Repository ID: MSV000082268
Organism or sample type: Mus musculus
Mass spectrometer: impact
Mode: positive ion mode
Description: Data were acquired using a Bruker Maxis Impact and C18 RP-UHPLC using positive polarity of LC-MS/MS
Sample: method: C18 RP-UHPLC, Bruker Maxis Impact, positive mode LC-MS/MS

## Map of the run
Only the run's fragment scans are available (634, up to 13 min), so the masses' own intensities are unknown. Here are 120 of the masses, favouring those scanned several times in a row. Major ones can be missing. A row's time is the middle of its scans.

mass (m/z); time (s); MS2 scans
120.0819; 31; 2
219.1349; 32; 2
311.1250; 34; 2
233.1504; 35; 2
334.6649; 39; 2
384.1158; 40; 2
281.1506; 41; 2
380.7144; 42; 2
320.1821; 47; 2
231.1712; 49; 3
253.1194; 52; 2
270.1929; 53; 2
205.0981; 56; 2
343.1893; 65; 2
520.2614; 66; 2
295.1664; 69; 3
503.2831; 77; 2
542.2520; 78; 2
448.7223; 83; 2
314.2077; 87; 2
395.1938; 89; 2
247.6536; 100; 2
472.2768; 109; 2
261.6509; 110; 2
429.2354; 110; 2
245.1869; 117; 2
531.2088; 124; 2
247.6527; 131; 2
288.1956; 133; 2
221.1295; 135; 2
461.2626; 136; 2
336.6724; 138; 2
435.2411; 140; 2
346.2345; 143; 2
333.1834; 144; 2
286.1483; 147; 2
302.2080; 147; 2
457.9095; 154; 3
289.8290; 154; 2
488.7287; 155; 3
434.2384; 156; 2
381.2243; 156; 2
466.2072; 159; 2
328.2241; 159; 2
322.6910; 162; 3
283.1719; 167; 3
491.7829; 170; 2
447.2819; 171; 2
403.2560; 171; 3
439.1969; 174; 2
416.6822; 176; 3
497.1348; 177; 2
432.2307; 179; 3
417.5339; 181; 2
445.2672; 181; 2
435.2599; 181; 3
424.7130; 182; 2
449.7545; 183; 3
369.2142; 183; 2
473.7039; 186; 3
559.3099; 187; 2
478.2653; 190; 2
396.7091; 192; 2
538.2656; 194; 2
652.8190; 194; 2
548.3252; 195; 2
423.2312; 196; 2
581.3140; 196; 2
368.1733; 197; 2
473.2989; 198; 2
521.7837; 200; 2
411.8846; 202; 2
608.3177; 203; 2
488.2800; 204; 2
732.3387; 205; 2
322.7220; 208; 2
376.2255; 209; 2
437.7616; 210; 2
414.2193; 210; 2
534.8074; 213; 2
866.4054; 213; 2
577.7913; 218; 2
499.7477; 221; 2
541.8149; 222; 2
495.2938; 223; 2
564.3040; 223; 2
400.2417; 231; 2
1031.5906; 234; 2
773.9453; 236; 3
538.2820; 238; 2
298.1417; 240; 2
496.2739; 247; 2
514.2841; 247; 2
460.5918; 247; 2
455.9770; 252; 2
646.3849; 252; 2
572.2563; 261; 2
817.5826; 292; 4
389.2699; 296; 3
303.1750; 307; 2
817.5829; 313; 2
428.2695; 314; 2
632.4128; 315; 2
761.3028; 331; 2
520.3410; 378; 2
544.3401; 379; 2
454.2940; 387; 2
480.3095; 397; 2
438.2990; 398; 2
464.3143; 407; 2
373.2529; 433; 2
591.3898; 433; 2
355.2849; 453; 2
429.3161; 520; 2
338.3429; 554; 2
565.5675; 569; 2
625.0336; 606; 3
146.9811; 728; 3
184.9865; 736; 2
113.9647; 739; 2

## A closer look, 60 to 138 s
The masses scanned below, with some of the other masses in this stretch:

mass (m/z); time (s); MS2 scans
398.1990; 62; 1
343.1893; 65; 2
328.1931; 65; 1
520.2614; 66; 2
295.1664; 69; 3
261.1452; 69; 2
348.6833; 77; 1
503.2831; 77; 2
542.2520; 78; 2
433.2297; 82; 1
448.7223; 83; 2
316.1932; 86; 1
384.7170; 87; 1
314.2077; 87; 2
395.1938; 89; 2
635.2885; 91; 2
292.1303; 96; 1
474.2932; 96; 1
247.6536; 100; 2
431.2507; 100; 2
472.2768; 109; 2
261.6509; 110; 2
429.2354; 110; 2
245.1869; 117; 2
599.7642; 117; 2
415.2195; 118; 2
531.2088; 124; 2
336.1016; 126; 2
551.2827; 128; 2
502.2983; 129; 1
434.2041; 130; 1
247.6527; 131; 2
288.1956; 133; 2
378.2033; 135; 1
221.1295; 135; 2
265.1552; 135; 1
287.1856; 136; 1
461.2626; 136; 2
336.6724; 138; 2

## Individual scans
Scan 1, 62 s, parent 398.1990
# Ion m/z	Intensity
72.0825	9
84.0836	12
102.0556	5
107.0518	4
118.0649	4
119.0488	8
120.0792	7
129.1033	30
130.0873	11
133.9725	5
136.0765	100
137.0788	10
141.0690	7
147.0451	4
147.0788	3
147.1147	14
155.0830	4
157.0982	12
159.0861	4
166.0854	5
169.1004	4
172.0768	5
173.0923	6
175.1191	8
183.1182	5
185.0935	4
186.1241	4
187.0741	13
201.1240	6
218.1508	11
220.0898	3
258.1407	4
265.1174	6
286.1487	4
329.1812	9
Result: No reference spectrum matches. No confident formula. Low-mass fragments fit 173.0923 C7H13N2O3+, 157.0982 C7H13N2O2+, 130.0873 C6H12NO2+.

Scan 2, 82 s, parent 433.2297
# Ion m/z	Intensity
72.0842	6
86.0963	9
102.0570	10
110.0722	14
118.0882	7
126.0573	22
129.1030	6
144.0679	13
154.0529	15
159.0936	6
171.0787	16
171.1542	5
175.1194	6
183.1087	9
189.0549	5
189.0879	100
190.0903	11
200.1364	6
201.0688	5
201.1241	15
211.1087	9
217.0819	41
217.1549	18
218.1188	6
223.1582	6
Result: Ion C18H33N4O8+, likely [M+H]+ of C18H32N4O8; structure open. This scan alone may not settle the call.
Peak formulas, by exact mass:
- 218.1188 C13H16NO2+
- 211.1087 C10H15N2O3+
- 201.1241 C9H17N2O3+
- 189.0879 C7H13N2O4+
- 189.0549 C11H9O3+
- 175.1194 C6H15N4O2+
- 159.0936 C10H11N2+
- 154.0529 C10H6N2+•
- 110.0722 C5H8N3+
- 86.0963 C5H12N+

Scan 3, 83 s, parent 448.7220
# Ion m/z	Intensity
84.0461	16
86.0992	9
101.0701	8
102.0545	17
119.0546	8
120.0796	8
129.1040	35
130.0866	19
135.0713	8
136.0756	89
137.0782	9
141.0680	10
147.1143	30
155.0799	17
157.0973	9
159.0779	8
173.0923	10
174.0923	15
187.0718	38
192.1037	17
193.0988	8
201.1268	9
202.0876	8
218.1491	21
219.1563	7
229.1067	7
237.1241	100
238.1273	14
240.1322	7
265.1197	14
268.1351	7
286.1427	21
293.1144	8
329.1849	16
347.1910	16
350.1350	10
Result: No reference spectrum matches. No confident formula. Low-mass fragments fit 173.0923 C7H13N2O3+.

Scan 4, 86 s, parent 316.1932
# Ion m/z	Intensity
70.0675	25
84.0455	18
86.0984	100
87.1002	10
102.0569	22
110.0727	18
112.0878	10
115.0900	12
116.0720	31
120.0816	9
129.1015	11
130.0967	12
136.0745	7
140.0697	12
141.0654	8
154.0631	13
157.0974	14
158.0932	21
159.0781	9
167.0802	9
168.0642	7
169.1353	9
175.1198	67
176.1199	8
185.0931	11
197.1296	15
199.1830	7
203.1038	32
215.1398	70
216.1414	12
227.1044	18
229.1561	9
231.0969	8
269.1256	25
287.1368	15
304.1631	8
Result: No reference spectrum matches. No confident formula. Low-mass fragments fit 169.1353 C9H17N2O+, 116.0720 C5H10NO2+, 84.0455 C4H6NO+. Often a marker: 84.0455 (glutamate or glutamine fragment); isomers are possible.

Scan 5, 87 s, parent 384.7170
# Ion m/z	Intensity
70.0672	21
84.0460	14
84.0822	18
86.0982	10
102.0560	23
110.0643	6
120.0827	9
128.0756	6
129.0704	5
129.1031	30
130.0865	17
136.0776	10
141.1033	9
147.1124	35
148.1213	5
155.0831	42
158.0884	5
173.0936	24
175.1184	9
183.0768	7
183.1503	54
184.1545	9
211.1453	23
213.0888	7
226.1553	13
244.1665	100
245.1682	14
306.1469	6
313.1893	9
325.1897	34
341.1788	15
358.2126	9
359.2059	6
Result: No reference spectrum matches. No confident formula. Low-mass fragments fit 141.1033 C7H13N2O+, 102.0560 C4H8NO2+.

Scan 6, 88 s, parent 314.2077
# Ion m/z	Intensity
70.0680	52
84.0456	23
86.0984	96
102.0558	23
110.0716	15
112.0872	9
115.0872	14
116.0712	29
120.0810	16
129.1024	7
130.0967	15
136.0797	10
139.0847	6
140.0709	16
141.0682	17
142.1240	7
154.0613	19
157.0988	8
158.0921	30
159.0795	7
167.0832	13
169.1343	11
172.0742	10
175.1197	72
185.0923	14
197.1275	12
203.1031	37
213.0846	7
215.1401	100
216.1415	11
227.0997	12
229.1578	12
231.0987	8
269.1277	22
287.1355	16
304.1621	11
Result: Best ion formula, uncertain: C15H28N3O4+. Another ion of the same compound would help confirm this.

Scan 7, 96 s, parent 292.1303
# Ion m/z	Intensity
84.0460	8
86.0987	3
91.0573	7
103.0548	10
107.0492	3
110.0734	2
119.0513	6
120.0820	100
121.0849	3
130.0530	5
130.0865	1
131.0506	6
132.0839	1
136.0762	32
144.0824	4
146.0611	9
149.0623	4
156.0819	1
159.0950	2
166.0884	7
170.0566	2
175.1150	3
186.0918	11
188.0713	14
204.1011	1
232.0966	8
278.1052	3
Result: The ion is C14H18N3O4+. Class: Carboxylic acids and derivatives. This scan alone may not settle the call.
Peak formulas, by exact mass:
- 188.0713 C11H10NO2+
- 186.0918 C12H12NO+
- 146.0611 C9H8NO+
- 144.0824 C10H10N+
- 131.0506 C9H7O+
- 103.0548 C8H7+

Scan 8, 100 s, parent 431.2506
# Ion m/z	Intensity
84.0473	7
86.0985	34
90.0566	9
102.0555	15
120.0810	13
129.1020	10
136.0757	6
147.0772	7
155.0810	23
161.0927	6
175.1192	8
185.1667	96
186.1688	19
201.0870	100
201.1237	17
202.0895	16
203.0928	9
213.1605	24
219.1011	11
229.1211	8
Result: Ion C19H35N4O7+, likely [M+H]+ of C19H34N4O7; structure open.

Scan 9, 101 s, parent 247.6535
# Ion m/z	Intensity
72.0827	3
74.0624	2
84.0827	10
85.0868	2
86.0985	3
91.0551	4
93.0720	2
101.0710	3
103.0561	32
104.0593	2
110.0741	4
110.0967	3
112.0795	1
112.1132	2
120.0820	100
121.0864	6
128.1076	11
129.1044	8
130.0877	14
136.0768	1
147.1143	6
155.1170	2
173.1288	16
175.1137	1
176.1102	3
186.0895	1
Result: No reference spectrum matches. No confident formula.

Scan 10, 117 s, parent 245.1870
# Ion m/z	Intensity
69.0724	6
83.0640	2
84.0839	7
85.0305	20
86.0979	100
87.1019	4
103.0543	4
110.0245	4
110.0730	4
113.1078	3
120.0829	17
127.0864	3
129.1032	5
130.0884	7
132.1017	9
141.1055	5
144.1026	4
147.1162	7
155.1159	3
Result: Ion C12H25N2O3+, likely [M+H]+ of C12H24N2O3; structure open. Class: Carboxylic acids and derivatives. This scan alone may not settle the call.
Peak formulas, by exact mass:
- 132.1017 C6H14NO2+
- 110.0245 C5H4NO2+
- 86.0979 C5H12N+

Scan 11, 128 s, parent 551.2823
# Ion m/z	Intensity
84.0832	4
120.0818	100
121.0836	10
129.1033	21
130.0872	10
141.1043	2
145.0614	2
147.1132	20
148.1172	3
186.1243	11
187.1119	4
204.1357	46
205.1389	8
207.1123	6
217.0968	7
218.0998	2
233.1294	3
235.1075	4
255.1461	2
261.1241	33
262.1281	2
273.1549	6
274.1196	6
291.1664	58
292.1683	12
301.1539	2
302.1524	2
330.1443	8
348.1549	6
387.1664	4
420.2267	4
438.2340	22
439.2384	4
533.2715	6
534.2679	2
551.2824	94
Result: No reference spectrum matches. No confident formula. Low-mass fragments fit 147.1132 C6H15N2O2+, 130.0872 C6H12NO2+.

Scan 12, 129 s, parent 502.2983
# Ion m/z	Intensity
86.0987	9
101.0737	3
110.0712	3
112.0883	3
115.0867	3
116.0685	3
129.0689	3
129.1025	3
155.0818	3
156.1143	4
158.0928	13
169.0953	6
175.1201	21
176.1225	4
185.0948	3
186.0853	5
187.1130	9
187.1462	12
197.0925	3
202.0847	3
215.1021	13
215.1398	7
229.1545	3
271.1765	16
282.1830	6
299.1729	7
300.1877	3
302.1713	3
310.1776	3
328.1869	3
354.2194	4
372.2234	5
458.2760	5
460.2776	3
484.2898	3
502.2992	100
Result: Ion C21H40N7O7+, likely [M+H]+ of C21H39N7O7; structure open.
Peak formulas, by exact mass:
- 502.2992 C21H40N7O7+ precursor
- 484.2898 C21H38N7O6+ (loss of H2O)
- 460.2776 C20H38N5O7+ (loss of CH2N2)
- 458.2760 C19H36N7O6+ (loss of C2H4O)
- 372.2234 C11H30N7O7+
- 354.2194 C19H26N6O+•
- 328.1869 C13H24N6O4+•
- 310.1776 C15H24N3O4+
- 302.1713 C11H22N6O4+•
- 299.1729 C13H23N4O4+
- 282.1830 C14H24N3O3+
- 271.1765 C10H21N7O2+•
- 215.1398 C10H19N2O3+
- 215.1021 C7H13N5O3+•
- 202.0847 C8H8N7+
- 197.0925 C9H13N2O3+
- 187.1462 C9H19N2O2+
- 187.1130 C13H15O+
- 175.1201 C6H15N4O2+
- 158.0928 C6H12N3O2+
- 156.1143 C7H14N3O+
- 155.0818 C7H11N2O2+
- 115.0867 C5H11N2O+
- 112.0883 C5H10N3+
- 110.0712 C5H8N3+

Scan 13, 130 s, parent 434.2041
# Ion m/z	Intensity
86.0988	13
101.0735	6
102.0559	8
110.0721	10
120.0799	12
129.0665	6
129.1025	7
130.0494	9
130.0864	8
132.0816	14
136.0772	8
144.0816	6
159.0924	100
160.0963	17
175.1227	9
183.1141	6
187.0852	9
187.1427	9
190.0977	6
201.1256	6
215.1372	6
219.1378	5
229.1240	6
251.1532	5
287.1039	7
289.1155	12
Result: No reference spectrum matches. No confident formula. Low-mass fragments fit 159.0924 C10H11N2+, 144.0816 C10H10N+, 132.0816 C9H10N+, 129.0665 C5H9N2O2+, 110.0721 C5H8N3+, 102.0559 C4H8NO2+. Often a marker: 159.0924 (tryptophan immonium); isomers are possible.

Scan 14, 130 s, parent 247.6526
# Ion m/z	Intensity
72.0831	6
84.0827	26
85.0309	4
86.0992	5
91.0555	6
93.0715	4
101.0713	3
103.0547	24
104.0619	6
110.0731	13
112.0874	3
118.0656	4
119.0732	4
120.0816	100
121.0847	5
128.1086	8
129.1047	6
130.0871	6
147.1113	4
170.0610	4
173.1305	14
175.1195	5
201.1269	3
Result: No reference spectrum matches. No confident formula.

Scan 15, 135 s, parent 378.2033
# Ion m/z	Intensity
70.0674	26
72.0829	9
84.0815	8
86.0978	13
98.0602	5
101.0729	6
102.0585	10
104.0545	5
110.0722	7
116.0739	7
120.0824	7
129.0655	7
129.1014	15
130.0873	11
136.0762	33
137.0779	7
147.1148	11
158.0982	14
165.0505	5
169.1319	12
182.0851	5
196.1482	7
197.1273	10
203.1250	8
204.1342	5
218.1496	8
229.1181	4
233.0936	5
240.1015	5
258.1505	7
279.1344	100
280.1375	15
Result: Ion C19H28N3O5+, likely [M+H]+ of C19H27N3O5; structure open. This scan alone may not settle the call.
Chance of each structure for C19H27N3O5 [M+H]+:
- 0.38 Val-Pro-Tyr, CC(C)C(N)C(=O)N1CCCC1C(=O)NC(Cc1ccc(O)cc1)C(=O)O
- 0.06 Val-Tyr-Pro, CC(C)C(N)C(=O)NC(Cc1ccc(O)cc1)C(=O)N1CCCC1C(=O)O
- 0.03 Pro-Val-Tyr, CC(C)C(NC(=O)C1CCCN1)C(=O)NC(Cc1ccc(O)cc1)C(=O)O
- 0.03 Pro-Tyr-Val, CC(C)C(NC(=O)C(Cc1ccc(O)cc1)NC(=O)C1CCCN1)C(=O)O
- 0.50 none of these
Peak formulas, by exact mass:
- 279.1344 C14H19N2O4+ (loss of C5H9NO)
- 258.1505 C16H20NO2+
- 233.0936 C12H13N2O3+
- 158.0982 C11H12N+
- 130.0873 C6H12NO2+
- 110.0722 C5H8N3+
- 98.0602 C5H8NO+
- 86.0978 C5H12N+
- 84.0815 C5H10N+

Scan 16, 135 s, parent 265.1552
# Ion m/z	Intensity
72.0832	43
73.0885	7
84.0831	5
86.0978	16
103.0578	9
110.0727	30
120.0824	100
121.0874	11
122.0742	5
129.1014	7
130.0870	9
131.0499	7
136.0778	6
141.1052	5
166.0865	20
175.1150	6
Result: [M+H]+ of C14H20N2O3; a weak lead is Valylphenylalanine, CC(C)C(N)C(=O)NC(Cc1ccccc1)C(=O)O or something close to it. This scan alone may not settle the call.
Chance of each structure for C14H20N2O3 [M+H]+:
- 0.22 Valylphenylalanine, CC(C)C(N)C(=O)NC(Cc1ccccc1)C(=O)O
- 0.78 none of these
Peak formulas, by exact mass:
- 166.0865 C9H12NO2+ (loss of C5H9NO)
- 131.0499 C9H7O+
- 130.0870 C6H12NO2+
- 86.0978 C5H12N+

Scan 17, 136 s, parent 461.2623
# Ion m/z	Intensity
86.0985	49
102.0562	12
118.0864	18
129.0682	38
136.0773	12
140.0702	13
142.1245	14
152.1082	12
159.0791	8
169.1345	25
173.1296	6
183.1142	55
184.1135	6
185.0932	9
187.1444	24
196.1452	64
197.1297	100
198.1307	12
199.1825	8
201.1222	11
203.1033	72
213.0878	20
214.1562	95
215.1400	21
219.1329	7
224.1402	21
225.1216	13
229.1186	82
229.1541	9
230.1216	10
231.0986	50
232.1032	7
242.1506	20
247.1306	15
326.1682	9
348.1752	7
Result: Best ion formula, uncertain: C20H37N4O8+.
Chance of each structure for C20H36N4O8 [M+H]+:
- 0.11 CC(C)CC(N)C(=O)NC(C(=O)NC(CCC(=O)O)C(=O)NC(C(=O)O)C(C)C)C(C)O (in silico)
- 0.03 CCC(C)C(N)C(=O)NC(C(=O)NC(CCC(=O)O)C(=O)NC(C(=O)O)C(C)C)C(C)O (in silico)
- 0.86 none of these
Peak formulas, by exact mass:
- 247.1306 C10H19N2O5+
- 242.1506 C11H20N3O3+
- 231.0986 C9H15N2O5+
- 229.1186 C10H17N2O4+
- 225.1216 C6H17N4O5+
- 224.1402 C11H18N3O2+
- 215.1400 C10H19N2O3+
- 214.1562 C10H20N3O2+
- 213.0878 C9H13N2O4+
- 203.1033 C8H15N2O4+
- 199.1825 C11H23N2O+
- 197.1297 C10H17N2O2+
- 196.1452 C10H18N3O+
- 187.1444 C9H19N2O2+
- 185.0932 C8H13N2O3+
- 184.1135 C13H14N+
- 183.1142 C9H15N2O2+
- 173.1296 C8H17N2O2+
- 169.1345 C9H17N2O+
- 152.1082 C9H14NO+
- 140.0702 C5H8N4O+•
- 118.0864 C5H12NO2+
- 102.0562 C4H8NO2+

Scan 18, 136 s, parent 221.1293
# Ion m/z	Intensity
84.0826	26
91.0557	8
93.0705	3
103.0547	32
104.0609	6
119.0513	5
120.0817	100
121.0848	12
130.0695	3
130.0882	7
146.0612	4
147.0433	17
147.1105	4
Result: Best ion formula, uncertain: C12H17N2O2+. The call may need more than this one scan.
Peak formulas, by exact mass:
- 103.0547 C8H7+
- 91.0557 C7H7+

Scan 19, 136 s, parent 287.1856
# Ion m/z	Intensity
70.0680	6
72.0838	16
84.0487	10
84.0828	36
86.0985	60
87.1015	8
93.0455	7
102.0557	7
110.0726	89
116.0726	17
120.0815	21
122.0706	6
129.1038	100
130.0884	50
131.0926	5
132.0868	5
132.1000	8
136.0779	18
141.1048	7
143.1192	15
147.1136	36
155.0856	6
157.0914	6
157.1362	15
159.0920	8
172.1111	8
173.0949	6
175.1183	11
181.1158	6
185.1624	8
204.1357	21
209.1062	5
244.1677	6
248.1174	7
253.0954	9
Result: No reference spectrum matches. No confident formula. Low-mass fragments fit 159.0920 C10H11N2+, 143.1192 C7H15N2O+, 93.0455 C5H5N2+.

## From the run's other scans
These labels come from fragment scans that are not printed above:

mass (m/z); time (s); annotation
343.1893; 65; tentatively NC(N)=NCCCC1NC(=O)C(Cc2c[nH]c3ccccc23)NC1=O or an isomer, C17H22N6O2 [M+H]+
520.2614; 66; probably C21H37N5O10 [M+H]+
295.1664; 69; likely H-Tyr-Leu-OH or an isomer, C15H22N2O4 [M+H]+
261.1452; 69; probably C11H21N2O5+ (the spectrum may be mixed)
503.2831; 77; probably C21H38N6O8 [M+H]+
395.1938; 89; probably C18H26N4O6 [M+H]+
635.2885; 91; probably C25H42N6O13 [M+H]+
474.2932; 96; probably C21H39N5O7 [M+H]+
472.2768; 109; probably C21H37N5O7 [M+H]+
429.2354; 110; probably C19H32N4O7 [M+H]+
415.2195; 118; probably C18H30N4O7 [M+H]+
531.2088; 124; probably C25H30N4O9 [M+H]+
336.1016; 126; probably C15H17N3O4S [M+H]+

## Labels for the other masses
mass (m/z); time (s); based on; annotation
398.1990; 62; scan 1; unknown
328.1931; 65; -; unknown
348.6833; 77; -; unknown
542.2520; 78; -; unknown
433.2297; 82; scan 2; probably C18H32N4O8 [M+H]+
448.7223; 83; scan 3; unknown
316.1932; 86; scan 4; unknown
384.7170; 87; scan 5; unknown
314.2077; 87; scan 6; tentatively C15H28N3O4+
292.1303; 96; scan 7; probably C14H18N3O4+
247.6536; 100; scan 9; unknown
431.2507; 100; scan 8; probably C19H34N4O7 [M+H]+
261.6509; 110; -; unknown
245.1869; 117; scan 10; probably C12H24N2O3 [M+H]+
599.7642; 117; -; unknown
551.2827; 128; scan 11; unknown
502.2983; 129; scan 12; probably C21H39N7O7 [M+H]+
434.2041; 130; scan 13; unknown
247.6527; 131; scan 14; unknown
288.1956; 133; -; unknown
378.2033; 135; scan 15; probably C19H27N3O5 [M+H]+
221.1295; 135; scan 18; tentatively C12H17N2O2+
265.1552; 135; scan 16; tentatively Valylphenylalanine or an isomer, C14H20N2O3 [M+H]+
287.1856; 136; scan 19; unknown
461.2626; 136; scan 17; tentatively C20H37N4O8+
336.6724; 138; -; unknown